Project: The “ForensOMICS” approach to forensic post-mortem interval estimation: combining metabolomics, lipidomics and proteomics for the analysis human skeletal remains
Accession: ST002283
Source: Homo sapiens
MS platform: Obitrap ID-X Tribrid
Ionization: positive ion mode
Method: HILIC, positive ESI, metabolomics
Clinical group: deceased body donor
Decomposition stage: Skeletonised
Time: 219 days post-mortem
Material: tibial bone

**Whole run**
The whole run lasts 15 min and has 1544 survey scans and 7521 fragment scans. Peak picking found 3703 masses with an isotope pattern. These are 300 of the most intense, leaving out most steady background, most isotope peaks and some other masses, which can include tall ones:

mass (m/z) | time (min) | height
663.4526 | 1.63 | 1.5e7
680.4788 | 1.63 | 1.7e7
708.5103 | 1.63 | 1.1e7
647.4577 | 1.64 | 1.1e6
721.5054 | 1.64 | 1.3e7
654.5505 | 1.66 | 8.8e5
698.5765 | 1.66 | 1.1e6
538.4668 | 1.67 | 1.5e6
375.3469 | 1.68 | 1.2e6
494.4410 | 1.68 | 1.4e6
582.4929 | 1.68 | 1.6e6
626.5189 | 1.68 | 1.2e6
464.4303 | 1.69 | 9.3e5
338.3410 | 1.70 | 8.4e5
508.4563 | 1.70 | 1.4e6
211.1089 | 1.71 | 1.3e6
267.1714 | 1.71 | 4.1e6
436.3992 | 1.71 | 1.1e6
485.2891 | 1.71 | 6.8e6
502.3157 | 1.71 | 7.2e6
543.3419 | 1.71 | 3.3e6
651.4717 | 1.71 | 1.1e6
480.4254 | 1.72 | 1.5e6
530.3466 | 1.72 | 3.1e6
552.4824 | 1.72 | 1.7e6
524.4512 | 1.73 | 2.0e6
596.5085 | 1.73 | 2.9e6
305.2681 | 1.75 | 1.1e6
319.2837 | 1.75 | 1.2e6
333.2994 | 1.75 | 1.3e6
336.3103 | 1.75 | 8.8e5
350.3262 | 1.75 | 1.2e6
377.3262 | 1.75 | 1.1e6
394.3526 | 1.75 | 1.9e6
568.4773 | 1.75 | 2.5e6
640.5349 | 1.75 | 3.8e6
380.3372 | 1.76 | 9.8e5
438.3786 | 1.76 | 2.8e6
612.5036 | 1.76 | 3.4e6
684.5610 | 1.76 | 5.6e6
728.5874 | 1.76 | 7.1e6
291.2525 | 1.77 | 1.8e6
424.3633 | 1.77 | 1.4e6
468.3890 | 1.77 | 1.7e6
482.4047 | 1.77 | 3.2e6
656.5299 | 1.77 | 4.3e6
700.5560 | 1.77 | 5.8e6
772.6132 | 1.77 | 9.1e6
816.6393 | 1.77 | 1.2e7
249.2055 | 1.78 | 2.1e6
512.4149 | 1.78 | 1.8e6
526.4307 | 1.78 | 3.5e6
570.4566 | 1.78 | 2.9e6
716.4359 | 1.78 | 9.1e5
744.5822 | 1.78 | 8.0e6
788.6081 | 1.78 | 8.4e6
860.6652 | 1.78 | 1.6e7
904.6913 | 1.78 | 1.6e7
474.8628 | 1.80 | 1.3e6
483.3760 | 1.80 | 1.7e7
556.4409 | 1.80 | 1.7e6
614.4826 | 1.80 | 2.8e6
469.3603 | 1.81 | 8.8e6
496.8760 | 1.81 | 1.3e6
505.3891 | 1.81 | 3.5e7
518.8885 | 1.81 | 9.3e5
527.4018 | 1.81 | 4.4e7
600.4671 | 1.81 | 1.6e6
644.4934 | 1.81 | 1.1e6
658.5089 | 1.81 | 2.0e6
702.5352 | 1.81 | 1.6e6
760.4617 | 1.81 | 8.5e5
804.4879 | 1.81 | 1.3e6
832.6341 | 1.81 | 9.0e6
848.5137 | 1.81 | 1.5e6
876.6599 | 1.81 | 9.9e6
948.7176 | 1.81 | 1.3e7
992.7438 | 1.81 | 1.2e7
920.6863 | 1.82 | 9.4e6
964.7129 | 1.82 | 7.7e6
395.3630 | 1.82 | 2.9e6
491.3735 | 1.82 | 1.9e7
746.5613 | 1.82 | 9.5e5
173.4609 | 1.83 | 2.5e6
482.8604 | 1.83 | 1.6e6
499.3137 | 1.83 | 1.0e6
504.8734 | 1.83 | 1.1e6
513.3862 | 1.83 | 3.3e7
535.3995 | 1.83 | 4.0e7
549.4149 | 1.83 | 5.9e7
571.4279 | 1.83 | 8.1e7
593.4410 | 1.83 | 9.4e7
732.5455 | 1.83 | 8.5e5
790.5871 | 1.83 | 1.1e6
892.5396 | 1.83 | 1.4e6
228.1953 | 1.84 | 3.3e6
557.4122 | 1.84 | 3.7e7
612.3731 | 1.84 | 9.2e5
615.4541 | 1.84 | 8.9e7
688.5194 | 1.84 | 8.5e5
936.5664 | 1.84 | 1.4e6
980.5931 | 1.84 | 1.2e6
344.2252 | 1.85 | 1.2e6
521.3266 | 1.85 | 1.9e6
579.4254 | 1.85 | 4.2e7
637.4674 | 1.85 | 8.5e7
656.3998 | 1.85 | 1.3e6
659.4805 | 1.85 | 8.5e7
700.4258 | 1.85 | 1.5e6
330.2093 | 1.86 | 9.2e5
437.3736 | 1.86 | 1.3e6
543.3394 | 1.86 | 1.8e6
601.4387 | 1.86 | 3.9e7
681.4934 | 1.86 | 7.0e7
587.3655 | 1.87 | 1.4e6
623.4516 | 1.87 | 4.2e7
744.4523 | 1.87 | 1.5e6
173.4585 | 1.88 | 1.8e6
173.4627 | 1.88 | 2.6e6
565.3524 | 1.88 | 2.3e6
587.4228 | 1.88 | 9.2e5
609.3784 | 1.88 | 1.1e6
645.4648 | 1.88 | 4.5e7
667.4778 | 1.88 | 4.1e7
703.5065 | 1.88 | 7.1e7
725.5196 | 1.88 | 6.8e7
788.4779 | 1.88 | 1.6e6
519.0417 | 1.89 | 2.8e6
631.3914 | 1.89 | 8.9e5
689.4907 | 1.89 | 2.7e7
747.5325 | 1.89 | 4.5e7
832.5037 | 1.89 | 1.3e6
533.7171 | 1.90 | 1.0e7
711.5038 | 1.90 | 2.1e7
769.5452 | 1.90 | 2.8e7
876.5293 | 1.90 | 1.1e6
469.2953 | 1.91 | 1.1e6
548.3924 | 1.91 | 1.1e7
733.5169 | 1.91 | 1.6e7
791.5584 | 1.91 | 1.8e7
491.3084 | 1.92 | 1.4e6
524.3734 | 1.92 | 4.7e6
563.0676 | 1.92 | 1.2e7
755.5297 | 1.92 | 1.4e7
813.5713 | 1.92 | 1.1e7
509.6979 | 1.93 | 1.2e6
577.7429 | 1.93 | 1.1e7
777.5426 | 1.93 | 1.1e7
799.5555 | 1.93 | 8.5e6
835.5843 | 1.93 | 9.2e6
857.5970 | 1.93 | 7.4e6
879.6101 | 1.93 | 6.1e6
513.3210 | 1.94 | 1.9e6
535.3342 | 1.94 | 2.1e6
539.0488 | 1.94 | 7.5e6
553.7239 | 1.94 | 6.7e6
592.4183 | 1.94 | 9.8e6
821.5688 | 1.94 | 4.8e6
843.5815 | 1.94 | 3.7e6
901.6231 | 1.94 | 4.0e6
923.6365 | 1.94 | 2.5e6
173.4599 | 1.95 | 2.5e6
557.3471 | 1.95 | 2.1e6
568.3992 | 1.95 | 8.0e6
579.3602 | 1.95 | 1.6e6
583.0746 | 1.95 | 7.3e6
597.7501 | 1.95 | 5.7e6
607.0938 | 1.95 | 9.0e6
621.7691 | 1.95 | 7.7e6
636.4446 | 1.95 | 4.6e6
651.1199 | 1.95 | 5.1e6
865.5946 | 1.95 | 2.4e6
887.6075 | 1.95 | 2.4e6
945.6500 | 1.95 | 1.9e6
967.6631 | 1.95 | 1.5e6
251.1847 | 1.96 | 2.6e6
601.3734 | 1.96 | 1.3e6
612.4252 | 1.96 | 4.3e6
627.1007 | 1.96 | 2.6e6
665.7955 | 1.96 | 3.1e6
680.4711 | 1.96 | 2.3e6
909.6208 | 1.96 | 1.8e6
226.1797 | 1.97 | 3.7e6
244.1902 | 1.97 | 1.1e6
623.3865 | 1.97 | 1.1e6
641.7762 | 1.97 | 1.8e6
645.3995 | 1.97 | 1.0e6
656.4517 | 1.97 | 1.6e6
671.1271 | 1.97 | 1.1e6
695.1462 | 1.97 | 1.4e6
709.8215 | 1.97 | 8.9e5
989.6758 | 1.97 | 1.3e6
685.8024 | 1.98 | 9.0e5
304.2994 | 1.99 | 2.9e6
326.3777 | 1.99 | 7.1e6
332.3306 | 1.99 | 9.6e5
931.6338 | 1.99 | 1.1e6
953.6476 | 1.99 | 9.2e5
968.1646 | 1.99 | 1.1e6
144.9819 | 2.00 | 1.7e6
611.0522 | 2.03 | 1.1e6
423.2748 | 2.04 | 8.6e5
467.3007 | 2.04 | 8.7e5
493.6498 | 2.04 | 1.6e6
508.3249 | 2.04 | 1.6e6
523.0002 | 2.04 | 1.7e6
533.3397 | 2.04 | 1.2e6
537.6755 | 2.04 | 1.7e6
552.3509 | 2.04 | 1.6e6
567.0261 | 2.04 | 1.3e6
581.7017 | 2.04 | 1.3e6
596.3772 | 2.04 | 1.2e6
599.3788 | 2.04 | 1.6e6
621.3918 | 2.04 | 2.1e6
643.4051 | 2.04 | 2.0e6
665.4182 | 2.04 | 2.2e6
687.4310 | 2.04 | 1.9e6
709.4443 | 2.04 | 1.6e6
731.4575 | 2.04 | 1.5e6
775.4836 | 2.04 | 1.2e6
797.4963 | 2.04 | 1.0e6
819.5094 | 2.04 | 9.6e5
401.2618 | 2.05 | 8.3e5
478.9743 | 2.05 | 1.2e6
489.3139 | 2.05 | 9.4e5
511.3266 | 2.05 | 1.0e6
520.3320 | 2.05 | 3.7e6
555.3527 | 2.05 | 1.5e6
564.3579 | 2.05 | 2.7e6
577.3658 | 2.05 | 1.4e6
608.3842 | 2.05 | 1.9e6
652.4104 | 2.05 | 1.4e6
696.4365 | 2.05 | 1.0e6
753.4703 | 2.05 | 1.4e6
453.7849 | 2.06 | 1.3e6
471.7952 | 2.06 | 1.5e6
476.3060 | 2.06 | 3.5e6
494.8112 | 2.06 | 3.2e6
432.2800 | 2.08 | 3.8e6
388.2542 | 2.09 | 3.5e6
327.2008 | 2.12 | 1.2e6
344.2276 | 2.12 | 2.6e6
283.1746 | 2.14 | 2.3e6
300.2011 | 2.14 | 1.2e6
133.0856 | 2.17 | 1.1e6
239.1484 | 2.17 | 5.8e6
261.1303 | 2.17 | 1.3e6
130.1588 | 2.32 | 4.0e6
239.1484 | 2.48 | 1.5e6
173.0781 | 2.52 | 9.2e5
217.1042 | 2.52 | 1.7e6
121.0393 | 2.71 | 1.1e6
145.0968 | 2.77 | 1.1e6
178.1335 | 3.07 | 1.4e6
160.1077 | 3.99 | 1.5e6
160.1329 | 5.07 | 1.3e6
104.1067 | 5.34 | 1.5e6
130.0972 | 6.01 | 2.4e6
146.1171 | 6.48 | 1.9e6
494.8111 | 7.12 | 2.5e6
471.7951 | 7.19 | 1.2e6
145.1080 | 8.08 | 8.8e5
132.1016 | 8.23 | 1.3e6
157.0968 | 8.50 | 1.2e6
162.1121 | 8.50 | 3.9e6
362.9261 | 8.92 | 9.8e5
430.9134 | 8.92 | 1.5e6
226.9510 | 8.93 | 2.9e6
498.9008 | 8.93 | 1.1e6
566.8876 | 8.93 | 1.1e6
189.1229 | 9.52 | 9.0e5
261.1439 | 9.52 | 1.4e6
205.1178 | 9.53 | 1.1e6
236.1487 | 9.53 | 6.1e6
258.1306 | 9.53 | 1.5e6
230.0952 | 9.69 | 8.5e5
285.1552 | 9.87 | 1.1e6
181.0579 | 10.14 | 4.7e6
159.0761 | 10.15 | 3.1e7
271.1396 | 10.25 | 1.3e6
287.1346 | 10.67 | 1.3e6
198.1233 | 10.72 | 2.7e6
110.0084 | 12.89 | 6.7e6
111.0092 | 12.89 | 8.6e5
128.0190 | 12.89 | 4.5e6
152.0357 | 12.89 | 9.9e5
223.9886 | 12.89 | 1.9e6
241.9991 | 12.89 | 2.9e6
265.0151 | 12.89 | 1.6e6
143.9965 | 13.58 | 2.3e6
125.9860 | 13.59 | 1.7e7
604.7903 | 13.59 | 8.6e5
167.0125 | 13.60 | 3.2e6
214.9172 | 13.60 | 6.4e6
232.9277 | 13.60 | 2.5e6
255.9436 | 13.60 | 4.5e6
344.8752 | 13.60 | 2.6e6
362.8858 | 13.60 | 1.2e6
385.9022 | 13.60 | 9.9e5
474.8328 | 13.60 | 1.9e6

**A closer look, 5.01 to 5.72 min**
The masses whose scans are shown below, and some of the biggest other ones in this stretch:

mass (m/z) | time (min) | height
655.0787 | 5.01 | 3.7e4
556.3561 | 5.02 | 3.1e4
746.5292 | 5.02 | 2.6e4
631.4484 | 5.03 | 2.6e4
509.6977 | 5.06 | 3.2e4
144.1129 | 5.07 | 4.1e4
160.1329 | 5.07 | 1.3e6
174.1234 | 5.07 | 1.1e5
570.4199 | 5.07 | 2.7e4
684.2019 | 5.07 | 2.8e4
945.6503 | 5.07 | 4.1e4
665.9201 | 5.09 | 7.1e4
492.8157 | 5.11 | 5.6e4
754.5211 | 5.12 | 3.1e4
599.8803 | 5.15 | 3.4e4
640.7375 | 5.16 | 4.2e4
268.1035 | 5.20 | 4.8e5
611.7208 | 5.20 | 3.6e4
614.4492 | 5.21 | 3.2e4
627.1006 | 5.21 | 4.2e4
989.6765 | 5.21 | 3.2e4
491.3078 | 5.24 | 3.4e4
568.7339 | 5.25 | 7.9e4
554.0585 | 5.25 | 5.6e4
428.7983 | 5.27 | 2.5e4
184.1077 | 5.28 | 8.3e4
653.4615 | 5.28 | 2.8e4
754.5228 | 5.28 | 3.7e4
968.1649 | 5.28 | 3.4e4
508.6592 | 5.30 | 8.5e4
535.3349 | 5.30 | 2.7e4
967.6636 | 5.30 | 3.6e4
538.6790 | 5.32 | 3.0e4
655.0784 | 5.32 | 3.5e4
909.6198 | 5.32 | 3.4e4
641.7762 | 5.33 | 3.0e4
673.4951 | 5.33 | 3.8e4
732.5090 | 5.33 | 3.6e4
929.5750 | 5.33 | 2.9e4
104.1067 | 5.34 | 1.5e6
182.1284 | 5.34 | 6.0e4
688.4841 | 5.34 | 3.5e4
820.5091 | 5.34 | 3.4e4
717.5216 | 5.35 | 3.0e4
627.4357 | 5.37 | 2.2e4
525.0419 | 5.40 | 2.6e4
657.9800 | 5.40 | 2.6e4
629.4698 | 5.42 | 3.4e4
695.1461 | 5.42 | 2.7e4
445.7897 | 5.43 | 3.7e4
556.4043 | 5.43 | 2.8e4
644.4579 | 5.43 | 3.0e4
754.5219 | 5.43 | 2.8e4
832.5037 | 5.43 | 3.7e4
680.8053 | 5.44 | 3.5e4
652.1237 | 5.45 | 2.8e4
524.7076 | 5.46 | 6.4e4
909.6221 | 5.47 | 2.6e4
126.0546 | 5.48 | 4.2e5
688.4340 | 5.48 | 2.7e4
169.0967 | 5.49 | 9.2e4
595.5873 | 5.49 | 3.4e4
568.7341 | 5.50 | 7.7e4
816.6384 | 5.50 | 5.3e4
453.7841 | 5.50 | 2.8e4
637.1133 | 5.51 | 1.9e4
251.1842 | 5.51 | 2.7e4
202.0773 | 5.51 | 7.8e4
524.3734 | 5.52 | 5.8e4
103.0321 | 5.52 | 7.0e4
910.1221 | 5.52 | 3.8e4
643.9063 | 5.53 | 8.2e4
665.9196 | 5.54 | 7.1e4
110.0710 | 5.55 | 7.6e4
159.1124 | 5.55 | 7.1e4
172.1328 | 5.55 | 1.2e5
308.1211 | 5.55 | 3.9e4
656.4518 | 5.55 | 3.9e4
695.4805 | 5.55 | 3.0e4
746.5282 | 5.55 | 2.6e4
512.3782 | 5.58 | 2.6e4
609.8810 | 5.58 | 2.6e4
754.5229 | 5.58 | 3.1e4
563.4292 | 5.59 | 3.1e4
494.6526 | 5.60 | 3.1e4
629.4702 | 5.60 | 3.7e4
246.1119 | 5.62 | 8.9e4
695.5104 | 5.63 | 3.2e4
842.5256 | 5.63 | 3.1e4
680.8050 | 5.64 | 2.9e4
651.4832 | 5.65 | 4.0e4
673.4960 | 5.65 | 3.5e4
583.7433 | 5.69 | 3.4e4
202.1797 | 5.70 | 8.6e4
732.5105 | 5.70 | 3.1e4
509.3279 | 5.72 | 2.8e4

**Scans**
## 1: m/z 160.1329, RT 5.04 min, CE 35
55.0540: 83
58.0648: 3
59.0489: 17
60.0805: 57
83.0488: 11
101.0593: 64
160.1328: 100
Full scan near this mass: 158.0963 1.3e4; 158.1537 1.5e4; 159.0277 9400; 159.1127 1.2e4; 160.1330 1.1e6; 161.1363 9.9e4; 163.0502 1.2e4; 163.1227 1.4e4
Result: Composition C8H18NO2+; not identified further.
Peak assignments:
- 160.1328 = precursor
- 101.0593 = C5H9O2+
- 83.0488 = C5H7O+
- 60.0805 = C3H10N+
- 59.0489 = C3H7O+
- 58.0648 = C3H8N+
- 55.0540 = C4H7+

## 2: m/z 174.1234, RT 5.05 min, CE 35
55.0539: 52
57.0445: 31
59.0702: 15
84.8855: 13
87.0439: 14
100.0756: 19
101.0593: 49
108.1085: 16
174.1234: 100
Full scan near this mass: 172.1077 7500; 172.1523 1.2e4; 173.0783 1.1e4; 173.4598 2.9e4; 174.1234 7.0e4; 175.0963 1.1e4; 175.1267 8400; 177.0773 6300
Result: C7H16N3O2+; most likely C7H15N3O2 as [M+H]+. No structure assigned. Class: Carboxylic acids and derivatives.
Chance of each structure for C7H15N3O2 [M+H]+:
- 5-[(N'-methylcarbamimidoyl)amino]pentanoic acid, CN=C(N)NCCCCC(=O)O 13%
- something else 87%
Peak assignments:
- 174.1234 = precursor
- 101.0593 = C5H9O2+
- 100.0756 = C5H10NO+
- 87.0439 = C4H7O2+
- 57.0445 = C2H5N2+
- 55.0539 = C4H7+

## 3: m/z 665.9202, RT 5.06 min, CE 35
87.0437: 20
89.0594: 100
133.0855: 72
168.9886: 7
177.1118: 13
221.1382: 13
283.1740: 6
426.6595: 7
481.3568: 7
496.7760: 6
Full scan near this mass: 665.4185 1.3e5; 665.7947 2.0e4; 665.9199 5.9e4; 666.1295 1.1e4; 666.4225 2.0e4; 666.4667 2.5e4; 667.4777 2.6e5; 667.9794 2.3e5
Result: Not annotated. The spectrum may be mixed.

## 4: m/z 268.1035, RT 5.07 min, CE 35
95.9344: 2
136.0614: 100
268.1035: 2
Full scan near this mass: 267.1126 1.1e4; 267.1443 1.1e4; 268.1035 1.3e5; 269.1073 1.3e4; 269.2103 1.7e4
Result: C10H14N5O4+; most likely C10H13N5O4 as [M+H]+. No structure assigned. Class: Purine nucleosides.
Chance of each structure for C10H13N5O4 [M+H]+:
- Adenosine, Nc1ncnc2c1ncn2C1OC(CO)C(O)C1O 37%
- 2-(hydroxymethyl)-5-(2-imino-1H-purin-9-yl)oxolane-3,4-diol, N=c1nc2c(c[nH]1)ncn2C1OC(CO)C(O)C1O 4%
- 2-(6-aminopurin-9-yl)oxane-3,4,5-triol, Nc1ncnc2c1ncn2C1OCC(O)C(O)C1O 3%
- something else 56%
Peak assignments:
- 268.1035 = precursor
- 136.0614 = C5H6N5+

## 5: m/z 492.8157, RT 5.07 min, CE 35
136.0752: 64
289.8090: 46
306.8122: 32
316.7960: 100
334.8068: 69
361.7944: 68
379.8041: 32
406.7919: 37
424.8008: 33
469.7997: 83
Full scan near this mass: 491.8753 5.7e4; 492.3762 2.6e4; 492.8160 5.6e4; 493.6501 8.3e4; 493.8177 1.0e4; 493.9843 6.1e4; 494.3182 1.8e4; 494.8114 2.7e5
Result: Reads as inorganic or metal-containing ion.

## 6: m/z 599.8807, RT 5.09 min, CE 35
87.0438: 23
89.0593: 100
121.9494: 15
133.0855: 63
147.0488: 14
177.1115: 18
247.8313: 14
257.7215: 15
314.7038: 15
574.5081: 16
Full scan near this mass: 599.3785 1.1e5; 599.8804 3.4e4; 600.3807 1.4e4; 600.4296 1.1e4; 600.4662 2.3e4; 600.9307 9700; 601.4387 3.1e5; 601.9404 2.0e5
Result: No confident match or formula. The spectrum may be mixed.

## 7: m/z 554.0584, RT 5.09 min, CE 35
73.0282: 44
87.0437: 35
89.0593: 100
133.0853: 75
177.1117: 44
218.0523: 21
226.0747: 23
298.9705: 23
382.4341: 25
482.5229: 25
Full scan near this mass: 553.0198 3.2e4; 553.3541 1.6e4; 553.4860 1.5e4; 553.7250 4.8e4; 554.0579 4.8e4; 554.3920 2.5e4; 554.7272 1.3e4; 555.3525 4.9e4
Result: No annotation. The spectrum may be mixed.

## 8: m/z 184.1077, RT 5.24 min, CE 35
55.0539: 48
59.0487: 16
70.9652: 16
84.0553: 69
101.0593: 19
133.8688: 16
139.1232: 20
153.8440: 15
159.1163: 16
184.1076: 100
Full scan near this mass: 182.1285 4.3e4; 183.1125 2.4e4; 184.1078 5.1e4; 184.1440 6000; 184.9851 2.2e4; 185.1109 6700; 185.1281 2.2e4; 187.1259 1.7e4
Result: Composition C8H14N3O2+; not identified further.
Peak assignments:
- 184.1076 = precursor
- 101.0593 = C5H9O2+
- 84.0553 = C3H6N3+
- 59.0487 = C3H7O+
- 55.0539 = C4H7+

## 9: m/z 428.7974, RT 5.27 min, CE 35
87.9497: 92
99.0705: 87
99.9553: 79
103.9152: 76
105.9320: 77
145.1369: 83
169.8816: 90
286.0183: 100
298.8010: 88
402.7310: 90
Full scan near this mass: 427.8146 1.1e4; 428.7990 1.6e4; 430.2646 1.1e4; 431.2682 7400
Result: Reads as inorganic or metal-containing ion.

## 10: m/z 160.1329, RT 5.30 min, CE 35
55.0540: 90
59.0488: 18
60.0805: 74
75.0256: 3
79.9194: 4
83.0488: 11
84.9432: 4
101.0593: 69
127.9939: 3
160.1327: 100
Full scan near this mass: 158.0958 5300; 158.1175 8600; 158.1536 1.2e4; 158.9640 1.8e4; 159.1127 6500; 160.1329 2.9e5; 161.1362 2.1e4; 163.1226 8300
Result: Composition C8H18NO2+; not identified further.
Peak assignments:
- 160.1327 = precursor
- 101.0593 = C5H9O2+
- 83.0488 = C5H7O+
- 60.0805 = C3H10N+
- 59.0488 = C3H7O+
- 55.0540 = C4H7+

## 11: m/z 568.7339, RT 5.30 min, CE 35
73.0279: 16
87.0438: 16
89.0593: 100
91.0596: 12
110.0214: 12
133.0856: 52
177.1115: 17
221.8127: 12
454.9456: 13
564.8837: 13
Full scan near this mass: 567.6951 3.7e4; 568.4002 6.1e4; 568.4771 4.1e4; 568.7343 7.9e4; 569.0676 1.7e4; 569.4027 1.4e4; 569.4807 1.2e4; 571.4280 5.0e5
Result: No confident match or formula. The spectrum may be mixed.

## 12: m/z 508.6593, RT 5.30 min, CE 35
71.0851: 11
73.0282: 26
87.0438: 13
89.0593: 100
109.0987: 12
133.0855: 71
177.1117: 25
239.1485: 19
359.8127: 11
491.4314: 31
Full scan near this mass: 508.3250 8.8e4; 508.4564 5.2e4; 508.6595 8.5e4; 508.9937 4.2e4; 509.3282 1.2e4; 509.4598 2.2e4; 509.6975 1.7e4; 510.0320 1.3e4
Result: Unknown. The spectrum may be mixed.

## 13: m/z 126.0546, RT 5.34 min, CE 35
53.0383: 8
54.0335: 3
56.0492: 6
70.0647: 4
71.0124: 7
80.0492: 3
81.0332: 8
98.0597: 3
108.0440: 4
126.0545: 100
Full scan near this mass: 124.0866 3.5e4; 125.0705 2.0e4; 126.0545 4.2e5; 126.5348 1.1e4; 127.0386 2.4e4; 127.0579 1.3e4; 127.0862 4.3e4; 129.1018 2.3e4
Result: C6H8NO2+; most likely C6H7NO2 as [M+H]+. No structure assigned.
Chance of each structure for C6H7NO2 [M+H]+:
- 2-methyl-4H-1,4-oxazepin-5-one, CC1=CNC(=O)C=CO1 6%
- Cc1occc(=O)c1N (in silico) 4%
- Cc1c(N)occc1=O (in silico) 3%
- something else 87%
Peak assignments:
- 126.0545 = precursor
- 108.0440 = C6H6NO+
- 98.0597 = C5H8NO+
- 81.0332 = C5H5O+
- 80.0492 = C5H6N+
- 71.0124 = C3H3O2+
- 70.0647 = C4H8N+
- 56.0492 = C3H6N+
- 54.0335 = C3H4N+
- 53.0383 = C4H5+

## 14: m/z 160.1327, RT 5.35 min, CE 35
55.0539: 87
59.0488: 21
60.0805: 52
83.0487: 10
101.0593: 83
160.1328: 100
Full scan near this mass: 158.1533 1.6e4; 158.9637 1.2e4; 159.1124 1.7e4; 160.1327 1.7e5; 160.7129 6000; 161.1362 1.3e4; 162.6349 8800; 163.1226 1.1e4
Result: Composition C8H18NO2+; not identified further.
Peak assignments:
- 160.1328 = precursor
- 101.0593 = C5H9O2+
- 83.0487 = C5H7O+
- 60.0805 = C3H10N+
- 59.0488 = C3H7O+
- 55.0539 = C4H7+

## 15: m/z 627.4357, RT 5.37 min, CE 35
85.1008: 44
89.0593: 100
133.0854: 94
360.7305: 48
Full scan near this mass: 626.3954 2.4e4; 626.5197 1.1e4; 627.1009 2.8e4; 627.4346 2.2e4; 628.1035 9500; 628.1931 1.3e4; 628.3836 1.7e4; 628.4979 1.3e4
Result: Ion formula probably C37H59N2O6+. The spectrum may be mixed.
Peak assignments:
- 85.1008 = C6H13+

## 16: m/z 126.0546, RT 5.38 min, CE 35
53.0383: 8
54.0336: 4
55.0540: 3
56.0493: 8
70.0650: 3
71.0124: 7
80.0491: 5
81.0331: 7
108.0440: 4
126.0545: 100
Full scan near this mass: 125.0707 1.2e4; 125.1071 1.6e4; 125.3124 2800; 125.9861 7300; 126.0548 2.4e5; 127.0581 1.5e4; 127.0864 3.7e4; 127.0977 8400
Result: C6H8NO2+; most likely C6H7NO2 as [M+H]+. No structure assigned.
Chance of each structure for C6H7NO2 [M+H]+:
- 2-methyl-4H-1,4-oxazepin-5-one, CC1=CNC(=O)C=CO1 6%
- Cc1occc(=O)c1N (in silico) 4%
- Cc1c(N)occc1=O (in silico) 3%
- something else 87%
Peak assignments:
- 126.0545 = precursor
- 108.0440 = C6H6NO+
- 81.0331 = C5H5O+
- 80.0491 = C5H6N+
- 71.0124 = C3H3O2+
- 70.0650 = C4H8N+
- 56.0493 = C3H6N+
- 55.0540 = C4H7+
- 54.0336 = C3H4N+
- 53.0383 = C4H5+

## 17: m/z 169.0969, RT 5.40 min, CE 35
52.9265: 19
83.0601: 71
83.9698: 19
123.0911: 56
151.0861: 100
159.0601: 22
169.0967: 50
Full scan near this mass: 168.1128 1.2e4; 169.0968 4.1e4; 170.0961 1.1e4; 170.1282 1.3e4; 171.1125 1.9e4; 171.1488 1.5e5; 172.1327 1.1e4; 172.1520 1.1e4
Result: C8H13N2O2+; most likely C8H12N2O2 as [M+H]+. No structure assigned.
Peak assignments:
- 169.0967 = precursor
- 151.0861 = C8H11N2O+
- 123.0911 = C7H11N2+
- 83.0601 = C4H7N2+

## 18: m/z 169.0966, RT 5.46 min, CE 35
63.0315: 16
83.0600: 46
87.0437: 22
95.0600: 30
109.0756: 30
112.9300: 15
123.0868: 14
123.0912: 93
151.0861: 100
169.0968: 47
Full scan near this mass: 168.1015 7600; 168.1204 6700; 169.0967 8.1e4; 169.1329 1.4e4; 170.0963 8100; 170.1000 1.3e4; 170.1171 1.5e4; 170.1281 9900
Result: C8H13N2O2+; most likely C8H12N2O2 as [M+H]+. No structure assigned.
Chance of each structure for C8H12N2O2 [M+H]+:
- 4-(pyrrol-1-ylamino)butanoic acid, O=C(O)CCCNn1cccc1 16%
- 4-(1H-pyrrol-2-ylamino)butanoic acid, O=C(O)CCCNc1ccc[nH]1 4%
- something else 80%
Peak assignments:
- 169.0968 = precursor
- 151.0861 = C8H11N2O+
- 123.0912 = C7H11N2+
- 109.0756 = C6H9N2+
- 95.0600 = C5H7N2+
- 87.0437 = C4H7O2+
- 83.0600 = C4H7N2+

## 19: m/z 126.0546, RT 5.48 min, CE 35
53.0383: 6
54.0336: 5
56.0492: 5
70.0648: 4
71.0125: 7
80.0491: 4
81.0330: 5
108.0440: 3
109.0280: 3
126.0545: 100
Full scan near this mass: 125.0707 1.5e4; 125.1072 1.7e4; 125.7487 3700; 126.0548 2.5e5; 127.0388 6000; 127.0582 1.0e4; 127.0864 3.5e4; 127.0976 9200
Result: Composition C6H8NO2+; not identified further.
Peak assignments:
- 126.0545 = precursor
- 109.0280 = C6H5O2+
- 108.0440 = C6H6NO+
- 81.0330 = C5H5O+
- 80.0491 = C5H6N+
- 71.0125 = C3H3O2+
- 70.0648 = C4H8N+
- 56.0492 = C3H6N+
- 54.0336 = C3H4N+
- 53.0383 = C4H5+

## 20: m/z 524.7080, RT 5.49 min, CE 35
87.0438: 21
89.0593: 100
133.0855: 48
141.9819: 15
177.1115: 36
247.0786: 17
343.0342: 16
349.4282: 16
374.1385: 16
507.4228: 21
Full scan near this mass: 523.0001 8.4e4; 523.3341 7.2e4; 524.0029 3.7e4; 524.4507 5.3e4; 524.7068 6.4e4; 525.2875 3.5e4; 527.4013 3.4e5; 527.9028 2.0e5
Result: Not annotated. The spectrum may be mixed.

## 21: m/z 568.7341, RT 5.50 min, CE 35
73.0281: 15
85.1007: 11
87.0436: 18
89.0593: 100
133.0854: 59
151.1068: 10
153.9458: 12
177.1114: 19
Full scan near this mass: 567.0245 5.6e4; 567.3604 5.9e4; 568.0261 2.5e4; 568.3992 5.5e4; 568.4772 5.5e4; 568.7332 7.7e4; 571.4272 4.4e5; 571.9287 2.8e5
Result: Not annotated. The spectrum may be mixed.

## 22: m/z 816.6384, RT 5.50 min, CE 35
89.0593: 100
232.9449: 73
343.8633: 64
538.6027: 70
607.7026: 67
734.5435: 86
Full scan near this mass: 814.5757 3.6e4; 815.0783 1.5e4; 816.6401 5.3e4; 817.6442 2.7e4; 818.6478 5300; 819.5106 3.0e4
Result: Ion formula probably C42H90NO13+. A better scan would help confirm this. Much of the strong signal is not assigned to this ion.

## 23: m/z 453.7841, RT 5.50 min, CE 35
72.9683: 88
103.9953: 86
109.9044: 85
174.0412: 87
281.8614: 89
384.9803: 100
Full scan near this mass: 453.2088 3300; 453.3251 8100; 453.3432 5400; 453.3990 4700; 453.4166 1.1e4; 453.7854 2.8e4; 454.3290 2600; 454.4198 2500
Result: Reads as inorganic or metal-containing ion. The spectrum may be mixed.

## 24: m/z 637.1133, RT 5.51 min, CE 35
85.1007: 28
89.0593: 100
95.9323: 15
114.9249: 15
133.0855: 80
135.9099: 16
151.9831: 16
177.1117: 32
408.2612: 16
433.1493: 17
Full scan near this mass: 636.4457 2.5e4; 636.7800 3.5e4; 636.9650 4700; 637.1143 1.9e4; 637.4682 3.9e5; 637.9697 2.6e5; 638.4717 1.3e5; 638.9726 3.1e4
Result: No confident match or formula. The spectrum may be mixed.

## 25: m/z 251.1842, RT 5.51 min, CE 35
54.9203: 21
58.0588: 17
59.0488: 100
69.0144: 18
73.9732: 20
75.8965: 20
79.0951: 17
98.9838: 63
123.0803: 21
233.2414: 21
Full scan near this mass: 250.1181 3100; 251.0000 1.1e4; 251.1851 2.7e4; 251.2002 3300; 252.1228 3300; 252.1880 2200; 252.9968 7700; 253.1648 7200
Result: No annotation.

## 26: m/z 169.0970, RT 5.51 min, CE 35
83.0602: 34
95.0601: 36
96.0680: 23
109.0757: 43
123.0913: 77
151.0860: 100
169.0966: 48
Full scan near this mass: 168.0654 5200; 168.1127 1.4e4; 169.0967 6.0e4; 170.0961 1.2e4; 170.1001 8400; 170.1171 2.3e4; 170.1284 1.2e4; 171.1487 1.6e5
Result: C8H13N2O2+; most likely C8H12N2O2 as [M+H]+. No structure assigned.
Chance of each structure for C8H12N2O2 [M+H]+:
- 4-(1-methylimidazol-4-yl)butanoic acid, Cn1cnc(CCCC(=O)O)c1 17%
- 4-(1-methylimidazol-2-yl)butanoic acid, Cn1ccnc1CCCC(=O)O 9%
- something else 74%
Peak assignments:
- 169.0966 = precursor
- 151.0860 = C8H11N2O+
- 123.0913 = C7H11N2+
- 109.0757 = C6H9N2+
- 95.0601 = C5H7N2+
- 83.0602 = C4H7N2+

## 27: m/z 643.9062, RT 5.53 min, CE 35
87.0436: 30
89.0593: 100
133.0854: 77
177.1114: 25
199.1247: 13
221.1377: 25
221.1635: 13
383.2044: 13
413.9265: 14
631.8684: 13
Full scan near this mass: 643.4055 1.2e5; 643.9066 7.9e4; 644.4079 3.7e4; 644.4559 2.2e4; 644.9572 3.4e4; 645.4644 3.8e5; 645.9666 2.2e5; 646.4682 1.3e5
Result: Unassigned. The spectrum may be mixed.

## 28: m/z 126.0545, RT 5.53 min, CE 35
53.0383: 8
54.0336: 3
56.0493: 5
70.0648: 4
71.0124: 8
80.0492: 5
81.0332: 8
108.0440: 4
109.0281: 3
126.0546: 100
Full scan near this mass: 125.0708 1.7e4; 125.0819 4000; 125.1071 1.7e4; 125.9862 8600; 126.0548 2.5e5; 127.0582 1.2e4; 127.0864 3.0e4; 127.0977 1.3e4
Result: Composition C6H8NO2+; not identified further.
Peak assignments:
- 126.0546 = precursor
- 109.0281 = C6H5O2+
- 108.0440 = C6H6NO+
- 81.0332 = C5H5O+
- 80.0492 = C5H6N+
- 71.0124 = C3H3O2+
- 70.0648 = C4H8N+
- 56.0493 = C3H6N+
- 54.0336 = C3H4N+
- 53.0383 = C4H5+

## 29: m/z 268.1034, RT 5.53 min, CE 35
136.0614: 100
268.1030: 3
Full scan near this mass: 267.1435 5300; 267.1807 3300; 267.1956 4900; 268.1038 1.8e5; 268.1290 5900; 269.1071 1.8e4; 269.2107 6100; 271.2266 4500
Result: Composition C10H14N5O4+; not identified further.
Chance of each structure for C10H13N5O4 [M+H]+:
- 2-(hydroxymethyl)-5-(2-imino-1H-purin-9-yl)oxolane-3,4-diol, N=c1nc2c(c[nH]1)ncn2C1OC(CO)C(O)C1O 15%
- Adenosine, Nc1ncnc2c1ncn2C1OC(CO)C(O)C1O 8%
- 2-(6-aminopurin-9-yl)-5-methoxyoxolane-3,4-diol, COC1OC(n2cnc3c(N)ncnc32)C(O)C1O 5%
- something else 72%
Peak assignments:
- 268.1030 = precursor
- 136.0614 = C5H6N5+

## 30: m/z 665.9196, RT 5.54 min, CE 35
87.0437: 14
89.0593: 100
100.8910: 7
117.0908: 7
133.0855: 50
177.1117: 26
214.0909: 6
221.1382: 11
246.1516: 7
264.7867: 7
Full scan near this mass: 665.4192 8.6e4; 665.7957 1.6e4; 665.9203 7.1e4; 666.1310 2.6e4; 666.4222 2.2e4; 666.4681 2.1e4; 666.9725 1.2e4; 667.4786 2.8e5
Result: No annotation. The spectrum may be mixed.

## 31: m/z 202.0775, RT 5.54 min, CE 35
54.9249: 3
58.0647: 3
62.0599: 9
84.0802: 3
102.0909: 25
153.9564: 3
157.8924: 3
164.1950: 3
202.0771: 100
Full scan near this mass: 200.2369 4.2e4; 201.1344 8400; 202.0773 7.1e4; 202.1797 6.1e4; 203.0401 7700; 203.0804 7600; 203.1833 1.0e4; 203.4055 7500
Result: Unassigned.

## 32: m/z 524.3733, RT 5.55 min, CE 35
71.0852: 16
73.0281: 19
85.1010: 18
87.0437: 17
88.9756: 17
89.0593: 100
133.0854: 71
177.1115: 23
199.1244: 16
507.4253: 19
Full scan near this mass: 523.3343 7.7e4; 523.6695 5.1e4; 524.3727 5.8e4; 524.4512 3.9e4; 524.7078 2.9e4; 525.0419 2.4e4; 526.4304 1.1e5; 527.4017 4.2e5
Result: Unassigned. The spectrum may be mixed.

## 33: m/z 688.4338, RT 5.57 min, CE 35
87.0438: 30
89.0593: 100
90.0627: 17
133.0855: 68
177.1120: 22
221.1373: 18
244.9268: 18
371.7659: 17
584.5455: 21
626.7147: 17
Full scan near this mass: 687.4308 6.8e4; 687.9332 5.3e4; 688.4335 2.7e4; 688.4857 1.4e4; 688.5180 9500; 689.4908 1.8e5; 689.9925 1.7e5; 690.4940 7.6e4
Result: No annotation. The spectrum may be mixed.

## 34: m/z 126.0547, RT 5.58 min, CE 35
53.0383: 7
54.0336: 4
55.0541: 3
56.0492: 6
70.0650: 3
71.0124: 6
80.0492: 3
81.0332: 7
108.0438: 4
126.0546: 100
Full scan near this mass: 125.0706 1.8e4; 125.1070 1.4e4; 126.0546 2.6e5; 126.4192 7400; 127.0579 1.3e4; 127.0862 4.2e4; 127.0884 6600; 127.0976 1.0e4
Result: C6H8NO2+; most likely C6H7NO2 as [M+H]+. No structure assigned.
Chance of each structure for C6H7NO2 [M+H]+:
- 2-methyl-4H-1,4-oxazepin-5-one, CC1=CNC(=O)C=CO1 6%
- Cc1occc(=O)c1N (in silico) 4%
- Cc1c(N)occc1=O (in silico) 3%
- something else 87%
Peak assignments:
- 126.0546 = precursor
- 108.0438 = C6H6NO+
- 81.0332 = C5H5O+
- 80.0492 = C5H6N+
- 71.0124 = C3H3O2+
- 70.0650 = C4H8N+
- 56.0492 = C3H6N+
- 55.0541 = C4H7+
- 54.0336 = C3H4N+
- 53.0383 = C4H5+

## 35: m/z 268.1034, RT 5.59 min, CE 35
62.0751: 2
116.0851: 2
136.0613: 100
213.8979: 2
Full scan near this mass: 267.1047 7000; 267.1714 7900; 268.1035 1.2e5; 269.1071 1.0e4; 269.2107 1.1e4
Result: Composition C10H14N5O4+; not identified further.
Chance of each structure for C10H13N5O4 [M+H]+:
- Adenosine, Nc1ncnc2c1ncn2C1OC(CO)C(O)C1O 34%
- 2-(hydroxymethyl)-5-(2-imino-1H-purin-9-yl)oxolane-3,4-diol, N=c1nc2c(c[nH]1)ncn2C1OC(CO)C(O)C1O 6%
- something else 60%
Peak assignments:
- 136.0613 = C5H6N5+

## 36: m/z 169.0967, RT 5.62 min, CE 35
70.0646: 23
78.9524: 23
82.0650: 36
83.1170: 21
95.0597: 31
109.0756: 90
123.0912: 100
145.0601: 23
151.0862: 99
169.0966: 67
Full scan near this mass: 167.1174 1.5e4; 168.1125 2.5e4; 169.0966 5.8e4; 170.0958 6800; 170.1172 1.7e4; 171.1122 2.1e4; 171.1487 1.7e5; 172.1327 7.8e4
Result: C8H13N2O2+; most likely C8H12N2O2 as [M+H]+. No structure assigned.
Chance of each structure for C8H12N2O2 [M+H]+:
- 4-(1-methylimidazol-4-yl)butanoic acid, Cn1cnc(CCCC(=O)O)c1 16%
- 4-(1-methylimidazol-2-yl)butanoic acid, Cn1ccnc1CCCC(=O)O 9%
- something else 75%
Peak assignments:
- 169.0966 = precursor
- 151.0862 = C8H11N2O+
- 123.0912 = C7H11N2+
- 109.0756 = C6H9N2+
- 95.0597 = C5H7N2+
- 82.0650 = C5H8N+
- 70.0646 = C4H8N+

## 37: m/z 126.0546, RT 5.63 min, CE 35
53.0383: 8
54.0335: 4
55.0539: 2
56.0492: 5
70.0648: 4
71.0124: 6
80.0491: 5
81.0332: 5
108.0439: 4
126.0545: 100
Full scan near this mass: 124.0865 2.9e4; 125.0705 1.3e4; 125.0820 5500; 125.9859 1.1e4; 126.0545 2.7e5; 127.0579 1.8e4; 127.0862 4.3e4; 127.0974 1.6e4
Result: C6H8NO2+; most likely C6H7NO2 as [M+H]+. No structure assigned.
Chance of each structure for C6H7NO2 [M+H]+:
- 2-methyl-4H-1,4-oxazepin-5-one, CC1=CNC(=O)C=CO1 6%
- Cc1occc(=O)c1N (in silico) 4%
- Cc1c(N)occc1=O (in silico) 3%
- something else 87%
Peak assignments:
- 126.0545 = precursor
- 108.0439 = C6H6NO+
- 81.0332 = C5H5O+
- 80.0491 = C5H6N+
- 71.0124 = C3H3O2+
- 70.0648 = C4H8N+
- 56.0492 = C3H6N+
- 55.0539 = C4H7+
- 54.0335 = C3H4N+
- 53.0383 = C4H5+

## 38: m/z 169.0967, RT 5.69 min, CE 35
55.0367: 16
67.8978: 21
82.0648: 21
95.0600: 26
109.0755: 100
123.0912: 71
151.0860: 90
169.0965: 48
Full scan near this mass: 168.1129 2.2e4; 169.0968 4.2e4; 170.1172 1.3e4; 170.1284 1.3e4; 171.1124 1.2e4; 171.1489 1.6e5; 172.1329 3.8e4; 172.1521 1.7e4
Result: C8H13N2O2+; most likely C8H12N2O2 as [M+H]+. No structure assigned.
Chance of each structure for C8H12N2O2 [M+H]+:
- 4-(1-methylimidazol-4-yl)butanoic acid, Cn1cnc(CCCC(=O)O)c1 16%
- 4-(1-methylimidazol-2-yl)butanoic acid, Cn1ccnc1CCCC(=O)O 9%
- something else 75%
Peak assignments:
- 169.0965 = precursor
- 151.0860 = C8H11N2O+
- 123.0912 = C7H11N2+
- 109.0755 = C6H9N2+
- 95.0600 = C5H7N2+
- 82.0648 = C5H8N+

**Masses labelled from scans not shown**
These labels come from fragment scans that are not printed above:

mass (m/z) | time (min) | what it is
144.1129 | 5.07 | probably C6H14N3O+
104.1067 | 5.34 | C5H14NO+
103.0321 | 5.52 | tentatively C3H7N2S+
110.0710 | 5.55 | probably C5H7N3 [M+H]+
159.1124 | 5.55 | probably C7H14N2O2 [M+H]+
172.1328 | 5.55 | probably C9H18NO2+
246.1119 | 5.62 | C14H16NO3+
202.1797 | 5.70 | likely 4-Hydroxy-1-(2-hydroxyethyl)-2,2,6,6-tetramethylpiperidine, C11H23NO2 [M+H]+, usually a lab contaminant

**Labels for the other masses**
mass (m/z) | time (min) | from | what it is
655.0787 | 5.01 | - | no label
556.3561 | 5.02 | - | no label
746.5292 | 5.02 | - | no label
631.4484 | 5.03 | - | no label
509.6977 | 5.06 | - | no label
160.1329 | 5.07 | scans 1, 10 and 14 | C8H18NO2+
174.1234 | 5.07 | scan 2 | probably C7H15N3O2 [M+H]+
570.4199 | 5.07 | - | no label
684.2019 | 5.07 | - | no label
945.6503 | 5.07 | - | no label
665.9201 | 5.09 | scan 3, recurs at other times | no label (perhaps background, or a peak's tail)
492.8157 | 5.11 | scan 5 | probably an inorganic or metal-containing ion
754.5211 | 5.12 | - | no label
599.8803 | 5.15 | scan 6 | no label
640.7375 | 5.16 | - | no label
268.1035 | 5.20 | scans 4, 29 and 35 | probably C10H13N5O4 [M+H]+
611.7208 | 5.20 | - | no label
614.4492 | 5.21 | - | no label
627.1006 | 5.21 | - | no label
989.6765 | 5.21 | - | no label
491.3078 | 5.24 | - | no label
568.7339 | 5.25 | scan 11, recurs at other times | no label (perhaps background, or a peak's tail)
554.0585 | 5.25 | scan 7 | no label
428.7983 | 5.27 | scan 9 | probably an inorganic or metal-containing ion
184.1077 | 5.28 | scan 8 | C8H14N3O2+
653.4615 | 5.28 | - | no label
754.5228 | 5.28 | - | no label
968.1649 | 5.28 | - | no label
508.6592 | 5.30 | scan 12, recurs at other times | no label (perhaps background, or a peak's tail)
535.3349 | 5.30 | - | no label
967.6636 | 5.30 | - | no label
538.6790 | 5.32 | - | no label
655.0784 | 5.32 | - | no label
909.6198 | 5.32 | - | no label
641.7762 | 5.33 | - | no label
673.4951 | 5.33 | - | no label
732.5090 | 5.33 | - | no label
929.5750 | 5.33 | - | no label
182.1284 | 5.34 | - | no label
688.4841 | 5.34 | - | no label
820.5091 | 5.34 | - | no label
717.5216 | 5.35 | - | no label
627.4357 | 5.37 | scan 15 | tentatively C37H59N2O6+ (the spectrum may be mixed)
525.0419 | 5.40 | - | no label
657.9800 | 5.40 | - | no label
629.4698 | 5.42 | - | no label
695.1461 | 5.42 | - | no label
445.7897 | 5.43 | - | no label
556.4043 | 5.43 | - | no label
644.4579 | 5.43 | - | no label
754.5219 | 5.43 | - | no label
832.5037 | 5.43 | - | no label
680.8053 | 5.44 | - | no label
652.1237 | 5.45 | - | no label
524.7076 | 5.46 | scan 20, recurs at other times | no label (perhaps background, or a peak's tail)
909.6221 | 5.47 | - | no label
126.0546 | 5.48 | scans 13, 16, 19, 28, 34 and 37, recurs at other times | probably C6H7NO2 [M+H]+ (perhaps background, or a peak's tail)
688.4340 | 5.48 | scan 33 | no label
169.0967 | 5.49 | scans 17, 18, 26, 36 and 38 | probably C8H12N2O2 [M+H]+
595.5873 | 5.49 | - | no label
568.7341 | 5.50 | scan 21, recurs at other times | no label (perhaps background, or a peak's tail)
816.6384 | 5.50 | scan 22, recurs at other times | tentatively C42H90NO13+ (the spectrum may be mixed) (perhaps background, or a peak's tail)
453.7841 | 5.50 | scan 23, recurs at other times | probably an inorganic or metal-containing ion (perhaps background, or a peak's tail)
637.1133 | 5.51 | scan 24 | no label
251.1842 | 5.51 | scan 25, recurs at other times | no label (perhaps background, or a peak's tail)
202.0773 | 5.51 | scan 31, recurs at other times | no label (perhaps background, or a peak's tail)
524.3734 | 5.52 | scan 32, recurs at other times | no label (perhaps background, or a peak's tail)
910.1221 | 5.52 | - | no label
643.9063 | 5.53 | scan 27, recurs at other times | no label (perhaps background, or a peak's tail)
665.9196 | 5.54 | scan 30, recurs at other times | no label (perhaps background, or a peak's tail)
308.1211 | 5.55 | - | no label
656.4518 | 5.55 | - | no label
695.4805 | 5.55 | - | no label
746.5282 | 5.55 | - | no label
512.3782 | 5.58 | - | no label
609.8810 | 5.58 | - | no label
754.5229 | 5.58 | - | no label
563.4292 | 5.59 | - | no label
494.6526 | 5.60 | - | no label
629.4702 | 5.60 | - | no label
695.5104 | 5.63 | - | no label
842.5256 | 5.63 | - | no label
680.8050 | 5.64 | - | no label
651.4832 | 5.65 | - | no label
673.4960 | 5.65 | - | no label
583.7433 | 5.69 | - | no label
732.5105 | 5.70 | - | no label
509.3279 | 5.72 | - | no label